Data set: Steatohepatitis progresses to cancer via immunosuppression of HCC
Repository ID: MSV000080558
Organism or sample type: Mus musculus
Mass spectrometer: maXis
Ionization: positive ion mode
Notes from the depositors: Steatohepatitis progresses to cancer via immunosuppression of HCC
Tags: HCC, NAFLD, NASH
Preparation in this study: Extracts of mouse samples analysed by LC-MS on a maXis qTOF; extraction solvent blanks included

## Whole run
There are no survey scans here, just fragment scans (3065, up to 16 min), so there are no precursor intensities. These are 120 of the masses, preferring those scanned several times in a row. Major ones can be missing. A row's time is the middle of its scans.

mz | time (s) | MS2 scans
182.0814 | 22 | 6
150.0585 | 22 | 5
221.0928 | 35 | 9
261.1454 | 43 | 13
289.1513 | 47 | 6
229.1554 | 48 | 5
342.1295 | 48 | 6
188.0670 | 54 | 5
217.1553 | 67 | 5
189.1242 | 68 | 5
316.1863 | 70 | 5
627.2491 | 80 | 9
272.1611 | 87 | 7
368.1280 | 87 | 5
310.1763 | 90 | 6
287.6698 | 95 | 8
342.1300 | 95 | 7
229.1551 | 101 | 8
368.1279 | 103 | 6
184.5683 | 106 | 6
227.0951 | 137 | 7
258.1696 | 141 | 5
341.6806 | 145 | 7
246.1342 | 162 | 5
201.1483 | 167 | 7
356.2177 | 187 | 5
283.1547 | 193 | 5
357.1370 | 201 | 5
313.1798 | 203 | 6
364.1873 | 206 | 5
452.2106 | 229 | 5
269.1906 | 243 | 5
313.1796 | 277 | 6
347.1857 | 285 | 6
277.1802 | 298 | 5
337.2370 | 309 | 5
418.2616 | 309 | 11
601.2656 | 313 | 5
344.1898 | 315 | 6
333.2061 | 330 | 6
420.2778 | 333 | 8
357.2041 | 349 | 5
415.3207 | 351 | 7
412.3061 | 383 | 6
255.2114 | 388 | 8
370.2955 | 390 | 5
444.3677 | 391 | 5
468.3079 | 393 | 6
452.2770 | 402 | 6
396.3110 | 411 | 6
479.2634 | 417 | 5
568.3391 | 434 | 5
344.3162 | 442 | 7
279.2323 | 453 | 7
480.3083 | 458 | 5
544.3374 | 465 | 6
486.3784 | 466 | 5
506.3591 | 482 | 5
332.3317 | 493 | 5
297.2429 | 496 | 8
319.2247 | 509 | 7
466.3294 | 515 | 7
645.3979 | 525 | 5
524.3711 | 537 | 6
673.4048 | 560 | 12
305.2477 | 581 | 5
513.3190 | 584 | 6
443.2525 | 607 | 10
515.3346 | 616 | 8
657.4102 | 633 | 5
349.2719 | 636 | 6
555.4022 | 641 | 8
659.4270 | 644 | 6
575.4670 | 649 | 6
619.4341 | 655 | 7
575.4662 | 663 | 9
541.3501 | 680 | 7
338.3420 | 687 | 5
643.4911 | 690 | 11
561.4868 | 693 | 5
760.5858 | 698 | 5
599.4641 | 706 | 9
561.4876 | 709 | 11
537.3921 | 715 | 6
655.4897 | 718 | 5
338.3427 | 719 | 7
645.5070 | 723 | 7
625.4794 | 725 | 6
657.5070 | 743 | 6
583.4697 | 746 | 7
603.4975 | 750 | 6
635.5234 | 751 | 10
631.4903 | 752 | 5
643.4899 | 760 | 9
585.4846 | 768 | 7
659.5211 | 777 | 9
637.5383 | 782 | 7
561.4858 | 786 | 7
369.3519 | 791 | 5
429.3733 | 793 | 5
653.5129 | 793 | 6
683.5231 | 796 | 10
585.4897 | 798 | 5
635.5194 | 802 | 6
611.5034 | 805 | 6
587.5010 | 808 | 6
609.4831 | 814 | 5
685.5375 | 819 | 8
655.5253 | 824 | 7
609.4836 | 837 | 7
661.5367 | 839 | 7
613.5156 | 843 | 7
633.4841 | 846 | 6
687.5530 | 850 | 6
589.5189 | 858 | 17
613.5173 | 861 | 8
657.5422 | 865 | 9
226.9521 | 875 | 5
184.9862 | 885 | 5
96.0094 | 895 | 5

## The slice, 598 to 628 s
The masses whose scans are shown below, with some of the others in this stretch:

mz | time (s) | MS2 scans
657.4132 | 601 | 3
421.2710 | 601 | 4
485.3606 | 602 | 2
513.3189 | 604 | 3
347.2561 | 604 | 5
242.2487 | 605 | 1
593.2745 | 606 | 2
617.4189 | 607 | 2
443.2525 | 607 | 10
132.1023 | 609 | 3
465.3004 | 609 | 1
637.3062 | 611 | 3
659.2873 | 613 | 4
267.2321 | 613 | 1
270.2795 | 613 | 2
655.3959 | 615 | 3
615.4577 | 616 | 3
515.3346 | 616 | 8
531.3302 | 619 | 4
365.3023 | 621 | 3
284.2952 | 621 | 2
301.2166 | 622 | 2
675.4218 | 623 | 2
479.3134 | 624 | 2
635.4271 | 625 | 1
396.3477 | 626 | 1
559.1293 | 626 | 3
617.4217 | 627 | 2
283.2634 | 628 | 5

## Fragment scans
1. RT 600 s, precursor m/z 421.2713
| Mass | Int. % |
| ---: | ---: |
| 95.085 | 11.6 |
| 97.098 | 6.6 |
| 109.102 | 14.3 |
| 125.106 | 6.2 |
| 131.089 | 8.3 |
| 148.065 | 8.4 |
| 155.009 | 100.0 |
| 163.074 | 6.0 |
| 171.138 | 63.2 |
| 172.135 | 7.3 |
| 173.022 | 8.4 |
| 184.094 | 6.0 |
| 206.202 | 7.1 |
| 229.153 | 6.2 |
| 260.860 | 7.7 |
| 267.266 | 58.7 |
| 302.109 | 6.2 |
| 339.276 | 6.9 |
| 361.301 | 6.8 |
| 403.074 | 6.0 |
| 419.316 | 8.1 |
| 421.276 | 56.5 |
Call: By mass alone: 125.106 C7H13N2+, 109.102 C8H13+, 95.085 C7H11+. No confident formula. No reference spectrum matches.

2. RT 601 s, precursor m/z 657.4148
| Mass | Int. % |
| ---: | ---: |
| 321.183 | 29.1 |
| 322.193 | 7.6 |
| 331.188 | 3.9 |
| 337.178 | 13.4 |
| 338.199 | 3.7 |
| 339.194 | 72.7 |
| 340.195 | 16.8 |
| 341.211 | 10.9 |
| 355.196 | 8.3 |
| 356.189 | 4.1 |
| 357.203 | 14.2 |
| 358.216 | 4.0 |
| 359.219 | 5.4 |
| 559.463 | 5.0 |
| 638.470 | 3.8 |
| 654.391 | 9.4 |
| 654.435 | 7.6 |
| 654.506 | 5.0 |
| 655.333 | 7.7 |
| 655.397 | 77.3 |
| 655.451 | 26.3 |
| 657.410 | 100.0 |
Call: Best ion formula, uncertain: C40H58NaO6+. Confidence 0.51.
Annotated peaks:
m/z 321.183 C20H26NaO2+
m/z 331.188 C18H28NaO4+
m/z 337.178 C20H26NaO3+
m/z 357.203 C20H30NaO4+
m/z 359.219 C20H32NaO4+
m/z 657.410 C40H58NaO6+ precursor

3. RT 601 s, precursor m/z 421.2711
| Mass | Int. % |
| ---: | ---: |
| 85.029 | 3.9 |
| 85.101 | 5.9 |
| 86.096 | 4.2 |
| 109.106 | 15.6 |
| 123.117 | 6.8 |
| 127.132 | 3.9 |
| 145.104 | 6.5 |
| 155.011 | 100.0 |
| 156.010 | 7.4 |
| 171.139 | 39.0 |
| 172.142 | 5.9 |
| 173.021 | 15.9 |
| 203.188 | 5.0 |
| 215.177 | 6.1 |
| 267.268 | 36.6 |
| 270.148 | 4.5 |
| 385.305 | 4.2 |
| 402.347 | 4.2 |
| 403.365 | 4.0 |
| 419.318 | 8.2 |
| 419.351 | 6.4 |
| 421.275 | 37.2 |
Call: Best ion formula, uncertain: C21H42O6P+. Confidence 0.82. Likely class: Glycerophospholipids.
Annotated peaks:
m/z 85.101 C6H13+
m/z 123.117 C9H15+
m/z 155.011 C3H8O5P+
m/z 173.021 C3H10O6P+
m/z 267.268 C18H35O+
m/z 421.275 C21H42O6P+ precursor

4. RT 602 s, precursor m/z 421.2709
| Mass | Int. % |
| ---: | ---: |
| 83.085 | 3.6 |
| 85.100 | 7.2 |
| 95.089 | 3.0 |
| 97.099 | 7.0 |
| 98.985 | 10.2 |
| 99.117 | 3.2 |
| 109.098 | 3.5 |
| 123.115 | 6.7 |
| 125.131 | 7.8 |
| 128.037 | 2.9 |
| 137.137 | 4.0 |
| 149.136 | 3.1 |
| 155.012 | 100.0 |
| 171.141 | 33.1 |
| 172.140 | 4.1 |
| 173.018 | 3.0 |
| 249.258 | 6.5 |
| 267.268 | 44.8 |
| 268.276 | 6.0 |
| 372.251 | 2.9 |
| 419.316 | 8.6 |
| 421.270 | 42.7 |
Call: Best ion formula, uncertain: C21H42O6P+. This scan alone may not settle the call.

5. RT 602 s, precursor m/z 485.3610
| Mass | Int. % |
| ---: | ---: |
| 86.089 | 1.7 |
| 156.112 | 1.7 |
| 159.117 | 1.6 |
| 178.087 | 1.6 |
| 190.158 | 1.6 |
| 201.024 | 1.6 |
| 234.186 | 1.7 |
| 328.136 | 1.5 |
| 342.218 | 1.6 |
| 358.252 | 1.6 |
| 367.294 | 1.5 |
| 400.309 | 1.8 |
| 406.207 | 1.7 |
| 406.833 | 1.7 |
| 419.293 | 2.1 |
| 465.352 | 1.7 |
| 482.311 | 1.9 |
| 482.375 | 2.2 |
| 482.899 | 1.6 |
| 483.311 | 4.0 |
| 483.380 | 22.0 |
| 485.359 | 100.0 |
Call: Best ion formula, uncertain: C29H50NaO4+. This ion alone may not settle the call.

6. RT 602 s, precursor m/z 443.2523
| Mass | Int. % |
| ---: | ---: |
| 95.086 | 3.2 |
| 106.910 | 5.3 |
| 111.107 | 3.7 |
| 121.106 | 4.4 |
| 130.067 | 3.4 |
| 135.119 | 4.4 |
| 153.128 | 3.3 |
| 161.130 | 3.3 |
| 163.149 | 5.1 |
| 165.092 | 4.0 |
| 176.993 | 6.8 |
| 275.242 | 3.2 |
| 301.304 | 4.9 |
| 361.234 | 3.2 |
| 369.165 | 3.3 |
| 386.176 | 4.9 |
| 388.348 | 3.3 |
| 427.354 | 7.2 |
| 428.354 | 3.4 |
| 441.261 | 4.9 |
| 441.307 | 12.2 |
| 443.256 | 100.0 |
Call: Best ion formula, uncertain: C21H41NaO6P+. This ion alone may not settle the call.

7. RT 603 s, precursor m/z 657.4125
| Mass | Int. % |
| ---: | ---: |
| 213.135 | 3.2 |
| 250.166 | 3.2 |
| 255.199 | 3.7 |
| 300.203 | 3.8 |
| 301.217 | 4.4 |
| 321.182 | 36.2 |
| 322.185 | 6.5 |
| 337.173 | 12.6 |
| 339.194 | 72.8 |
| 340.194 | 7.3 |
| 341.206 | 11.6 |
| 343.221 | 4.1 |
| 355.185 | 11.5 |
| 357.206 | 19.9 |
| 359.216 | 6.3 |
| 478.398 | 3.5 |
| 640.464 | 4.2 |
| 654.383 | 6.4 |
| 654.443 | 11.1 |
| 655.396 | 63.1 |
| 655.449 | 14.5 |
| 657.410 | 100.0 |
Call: Best ion formula, uncertain: C40H58NaO6+. Confidence 0.51.
Annotated peaks:
m/z 301.217 C20H29O2+
m/z 321.182 C20H26NaO2+
m/z 357.206 C22H29O4+
m/z 657.410 C40H58NaO6+ precursor

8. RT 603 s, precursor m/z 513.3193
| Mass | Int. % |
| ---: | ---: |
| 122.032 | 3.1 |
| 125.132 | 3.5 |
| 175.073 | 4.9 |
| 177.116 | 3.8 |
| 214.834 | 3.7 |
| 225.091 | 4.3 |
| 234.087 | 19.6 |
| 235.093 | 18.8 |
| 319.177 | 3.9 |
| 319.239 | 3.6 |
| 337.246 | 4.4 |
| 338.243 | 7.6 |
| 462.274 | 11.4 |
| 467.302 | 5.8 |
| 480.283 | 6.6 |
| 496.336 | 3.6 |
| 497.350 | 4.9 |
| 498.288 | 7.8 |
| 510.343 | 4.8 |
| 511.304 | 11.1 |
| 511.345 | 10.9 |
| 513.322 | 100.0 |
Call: Best ion formula, uncertain: C29H46NaO6+. This scan alone may not settle the call.

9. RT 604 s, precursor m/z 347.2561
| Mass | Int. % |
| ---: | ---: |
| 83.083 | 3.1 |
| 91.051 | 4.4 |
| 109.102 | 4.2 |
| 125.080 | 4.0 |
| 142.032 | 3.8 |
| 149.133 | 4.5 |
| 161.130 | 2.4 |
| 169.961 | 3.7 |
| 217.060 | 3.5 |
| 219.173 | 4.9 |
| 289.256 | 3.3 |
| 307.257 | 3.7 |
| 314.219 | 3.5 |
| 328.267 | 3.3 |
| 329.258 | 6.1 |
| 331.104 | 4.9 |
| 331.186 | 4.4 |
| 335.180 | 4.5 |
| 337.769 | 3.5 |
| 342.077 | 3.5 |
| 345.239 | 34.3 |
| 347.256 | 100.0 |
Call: Ion formula C20H36NaO3+; adduct and structure open. This ion alone may not settle the call.

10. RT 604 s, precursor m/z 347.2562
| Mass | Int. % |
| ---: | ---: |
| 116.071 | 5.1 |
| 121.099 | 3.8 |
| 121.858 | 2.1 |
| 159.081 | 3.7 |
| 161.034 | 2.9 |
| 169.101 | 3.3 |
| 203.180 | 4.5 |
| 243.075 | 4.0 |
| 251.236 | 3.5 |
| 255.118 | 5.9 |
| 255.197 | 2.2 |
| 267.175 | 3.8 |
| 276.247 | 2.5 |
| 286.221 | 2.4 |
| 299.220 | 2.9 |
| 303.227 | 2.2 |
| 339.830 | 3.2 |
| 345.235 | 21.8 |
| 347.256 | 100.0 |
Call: Best ion formula, uncertain: C20H36NaO3+. This scan alone may not settle the call.

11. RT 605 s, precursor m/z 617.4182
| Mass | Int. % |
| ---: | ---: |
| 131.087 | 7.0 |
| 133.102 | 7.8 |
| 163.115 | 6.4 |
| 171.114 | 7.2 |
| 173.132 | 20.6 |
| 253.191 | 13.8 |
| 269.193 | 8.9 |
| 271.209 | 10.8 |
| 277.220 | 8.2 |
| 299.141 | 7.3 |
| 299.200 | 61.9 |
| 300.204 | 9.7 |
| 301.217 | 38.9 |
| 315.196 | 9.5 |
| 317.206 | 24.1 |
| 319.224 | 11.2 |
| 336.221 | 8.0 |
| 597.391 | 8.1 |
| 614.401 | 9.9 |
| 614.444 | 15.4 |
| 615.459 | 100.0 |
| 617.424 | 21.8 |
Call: Best ion formula, uncertain: C40H57O5+.

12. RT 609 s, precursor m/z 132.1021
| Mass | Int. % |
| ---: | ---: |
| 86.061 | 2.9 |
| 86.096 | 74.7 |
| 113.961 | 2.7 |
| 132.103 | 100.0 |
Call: Likely formula C6H13NO2 ([M+H]+, ion C6H14NO2+). Confidence 0.95. Likely class: Carboxylic acids and derivatives.
Possible structures for C6H13NO2 [M+H]+ (probability):
0.34 Leucine, CC(C)CC(N)C(=O)O
0.05 Isoleucine, CCC(C)C(N)C(=O)O
0.61 not listed
Annotated peaks:
m/z 86.096 C5H12N+ loss of CH2O2
m/z 132.103 C6H14NO2+ precursor

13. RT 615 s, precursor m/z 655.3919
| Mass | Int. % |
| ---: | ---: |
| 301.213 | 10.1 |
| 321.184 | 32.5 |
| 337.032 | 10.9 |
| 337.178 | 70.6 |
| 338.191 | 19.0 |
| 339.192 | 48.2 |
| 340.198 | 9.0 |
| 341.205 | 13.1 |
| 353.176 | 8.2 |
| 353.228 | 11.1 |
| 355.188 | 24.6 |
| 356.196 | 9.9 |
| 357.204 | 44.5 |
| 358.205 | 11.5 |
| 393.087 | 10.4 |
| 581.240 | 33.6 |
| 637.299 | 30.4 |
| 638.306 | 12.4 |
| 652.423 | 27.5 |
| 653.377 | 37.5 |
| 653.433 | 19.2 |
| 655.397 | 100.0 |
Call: Best ion formula, uncertain: C40H56NaO6+. This scan alone may not settle the call. Confidence 0.79.
Annotated peaks:
m/z 301.213 C18H30NaO2+
m/z 339.192 C20H28NaO3+
m/z 353.176 C22H25O4+
m/z 355.188 C20H28NaO4+
m/z 356.196 C20H29NaO4+•
m/z 655.397 C40H56NaO6+ precursor

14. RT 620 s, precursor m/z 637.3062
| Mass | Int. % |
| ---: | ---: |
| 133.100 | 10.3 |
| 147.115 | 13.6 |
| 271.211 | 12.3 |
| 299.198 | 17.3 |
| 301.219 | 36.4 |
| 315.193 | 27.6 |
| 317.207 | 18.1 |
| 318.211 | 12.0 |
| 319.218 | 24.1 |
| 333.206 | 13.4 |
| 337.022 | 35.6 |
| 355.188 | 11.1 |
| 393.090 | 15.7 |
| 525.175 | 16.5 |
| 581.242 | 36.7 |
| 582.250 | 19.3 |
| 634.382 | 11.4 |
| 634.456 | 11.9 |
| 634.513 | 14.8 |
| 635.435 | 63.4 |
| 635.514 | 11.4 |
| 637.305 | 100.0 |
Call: Mass differences fit C4H8 to 581.242. No confident formula. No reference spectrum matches.

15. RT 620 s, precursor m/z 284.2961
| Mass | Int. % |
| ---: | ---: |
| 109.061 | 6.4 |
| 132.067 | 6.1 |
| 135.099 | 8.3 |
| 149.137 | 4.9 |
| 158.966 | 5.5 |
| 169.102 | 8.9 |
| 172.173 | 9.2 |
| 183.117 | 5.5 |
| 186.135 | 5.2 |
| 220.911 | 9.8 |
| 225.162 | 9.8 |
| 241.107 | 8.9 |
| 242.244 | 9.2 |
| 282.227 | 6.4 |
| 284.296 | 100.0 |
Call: Best ion formula, uncertain: C18H38NO+. This scan alone may not settle the call.

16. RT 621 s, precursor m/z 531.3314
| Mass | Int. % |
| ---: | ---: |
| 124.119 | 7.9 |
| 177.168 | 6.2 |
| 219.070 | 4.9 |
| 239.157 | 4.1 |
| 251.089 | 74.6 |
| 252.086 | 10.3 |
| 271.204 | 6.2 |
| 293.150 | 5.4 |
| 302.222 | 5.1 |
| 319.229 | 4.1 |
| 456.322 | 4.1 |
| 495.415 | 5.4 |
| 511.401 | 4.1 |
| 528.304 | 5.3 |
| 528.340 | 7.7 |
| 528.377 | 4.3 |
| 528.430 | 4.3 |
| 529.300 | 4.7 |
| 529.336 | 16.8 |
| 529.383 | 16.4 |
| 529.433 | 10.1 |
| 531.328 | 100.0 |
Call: Best ion formula, uncertain: C31H47O7+. Much of the strong signal is not assigned to this ion.

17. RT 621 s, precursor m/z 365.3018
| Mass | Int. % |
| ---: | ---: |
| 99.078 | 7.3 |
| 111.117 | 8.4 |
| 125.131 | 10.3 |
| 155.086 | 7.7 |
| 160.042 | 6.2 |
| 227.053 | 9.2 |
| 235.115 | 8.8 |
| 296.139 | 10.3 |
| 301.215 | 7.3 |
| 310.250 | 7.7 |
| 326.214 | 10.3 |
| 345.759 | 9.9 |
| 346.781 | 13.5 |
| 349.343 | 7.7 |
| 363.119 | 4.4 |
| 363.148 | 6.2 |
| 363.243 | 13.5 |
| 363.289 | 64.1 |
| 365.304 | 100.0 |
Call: Best ion formula, uncertain: C21H42NaO3+. This scan alone may not settle the call.

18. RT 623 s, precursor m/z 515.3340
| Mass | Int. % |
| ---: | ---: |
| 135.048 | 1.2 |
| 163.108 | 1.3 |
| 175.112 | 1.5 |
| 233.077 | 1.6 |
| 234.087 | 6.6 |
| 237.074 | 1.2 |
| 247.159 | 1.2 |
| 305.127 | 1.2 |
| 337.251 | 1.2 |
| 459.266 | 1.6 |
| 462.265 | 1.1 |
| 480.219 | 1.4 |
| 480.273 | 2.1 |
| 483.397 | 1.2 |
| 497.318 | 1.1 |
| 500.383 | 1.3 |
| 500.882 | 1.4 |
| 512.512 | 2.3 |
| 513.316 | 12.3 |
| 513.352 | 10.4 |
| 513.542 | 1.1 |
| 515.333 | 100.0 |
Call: Best ion formula, uncertain: C29H48NaO6+.

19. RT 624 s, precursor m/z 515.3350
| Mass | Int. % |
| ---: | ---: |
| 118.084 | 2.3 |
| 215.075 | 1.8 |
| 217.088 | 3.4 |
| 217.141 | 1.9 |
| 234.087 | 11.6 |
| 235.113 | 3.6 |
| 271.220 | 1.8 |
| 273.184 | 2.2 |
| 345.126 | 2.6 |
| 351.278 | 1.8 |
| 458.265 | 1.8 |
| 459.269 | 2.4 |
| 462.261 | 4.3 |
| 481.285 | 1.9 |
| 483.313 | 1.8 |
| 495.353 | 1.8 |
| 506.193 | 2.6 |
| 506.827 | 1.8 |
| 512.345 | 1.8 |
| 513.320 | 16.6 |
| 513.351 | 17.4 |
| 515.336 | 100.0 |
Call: Best ion formula, uncertain: C29H48NaO6+. This scan alone may not settle the call.

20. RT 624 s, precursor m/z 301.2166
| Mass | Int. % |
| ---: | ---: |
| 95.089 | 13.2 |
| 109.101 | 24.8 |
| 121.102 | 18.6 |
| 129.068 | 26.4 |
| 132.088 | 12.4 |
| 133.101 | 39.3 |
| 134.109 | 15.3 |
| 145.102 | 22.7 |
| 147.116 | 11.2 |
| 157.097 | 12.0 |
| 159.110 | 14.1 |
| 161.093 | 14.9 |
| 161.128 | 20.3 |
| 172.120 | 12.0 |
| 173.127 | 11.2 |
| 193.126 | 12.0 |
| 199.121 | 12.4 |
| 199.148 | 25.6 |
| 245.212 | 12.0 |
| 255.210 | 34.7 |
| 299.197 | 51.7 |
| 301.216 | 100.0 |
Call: Ion formula C20H29O2+; adduct and structure open.

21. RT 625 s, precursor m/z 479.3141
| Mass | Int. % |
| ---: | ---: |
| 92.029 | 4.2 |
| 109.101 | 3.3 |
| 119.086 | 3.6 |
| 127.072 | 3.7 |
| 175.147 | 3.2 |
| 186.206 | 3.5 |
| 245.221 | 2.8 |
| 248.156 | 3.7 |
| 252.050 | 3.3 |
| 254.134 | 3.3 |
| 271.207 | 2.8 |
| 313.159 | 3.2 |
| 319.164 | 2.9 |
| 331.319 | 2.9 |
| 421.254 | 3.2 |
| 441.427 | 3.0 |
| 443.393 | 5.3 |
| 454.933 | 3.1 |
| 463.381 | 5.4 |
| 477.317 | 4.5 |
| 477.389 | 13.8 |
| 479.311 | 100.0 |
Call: By mass alone: 119.086 C9H11+, 109.101 C8H13+. No confident formula. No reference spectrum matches.

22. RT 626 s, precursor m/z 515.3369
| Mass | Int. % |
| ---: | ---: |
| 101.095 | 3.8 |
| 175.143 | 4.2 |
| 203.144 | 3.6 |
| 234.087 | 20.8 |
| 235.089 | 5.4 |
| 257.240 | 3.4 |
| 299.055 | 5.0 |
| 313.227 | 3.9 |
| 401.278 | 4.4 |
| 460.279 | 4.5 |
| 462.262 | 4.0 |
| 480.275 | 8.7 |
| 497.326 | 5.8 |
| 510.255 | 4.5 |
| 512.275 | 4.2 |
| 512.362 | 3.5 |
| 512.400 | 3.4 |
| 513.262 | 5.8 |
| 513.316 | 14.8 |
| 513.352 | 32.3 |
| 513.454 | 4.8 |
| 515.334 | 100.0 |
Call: Best ion formula, uncertain: C29H48NaO6+. This scan alone may not settle the call.

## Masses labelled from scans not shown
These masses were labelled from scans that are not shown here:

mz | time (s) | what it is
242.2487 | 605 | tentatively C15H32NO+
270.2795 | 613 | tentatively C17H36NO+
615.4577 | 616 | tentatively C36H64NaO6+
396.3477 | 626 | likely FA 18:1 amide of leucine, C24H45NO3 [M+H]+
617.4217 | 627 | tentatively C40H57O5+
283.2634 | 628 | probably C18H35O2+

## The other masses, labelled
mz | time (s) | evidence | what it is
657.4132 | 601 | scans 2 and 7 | tentatively C40H58NaO6+
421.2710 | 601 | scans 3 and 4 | tentatively C21H42O6P+
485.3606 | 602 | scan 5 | tentatively C29H50NaO4+
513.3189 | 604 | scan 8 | tentatively C29H46NaO6+
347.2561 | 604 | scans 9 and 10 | probably C20H36NaO3+
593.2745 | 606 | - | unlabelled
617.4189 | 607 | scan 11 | tentatively C40H57O5+
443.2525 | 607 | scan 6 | tentatively C21H41NaO6P+
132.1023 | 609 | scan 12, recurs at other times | probably C6H13NO2 [M+H]+ (perhaps background, or a peak's tail)
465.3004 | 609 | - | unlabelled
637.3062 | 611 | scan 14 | unlabelled
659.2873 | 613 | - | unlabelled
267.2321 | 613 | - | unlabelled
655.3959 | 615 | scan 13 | tentatively C40H56NaO6+
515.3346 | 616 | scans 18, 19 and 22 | tentatively C29H48NaO6+
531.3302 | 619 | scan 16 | tentatively C31H47O7+ (the spectrum may be mixed)
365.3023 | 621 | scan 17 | tentatively C21H42NaO3+
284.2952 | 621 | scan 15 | tentatively C18H38NO+
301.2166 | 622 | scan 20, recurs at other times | probably C20H29O2+ (perhaps background, or a peak's tail)
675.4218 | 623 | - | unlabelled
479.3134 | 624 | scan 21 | unlabelled
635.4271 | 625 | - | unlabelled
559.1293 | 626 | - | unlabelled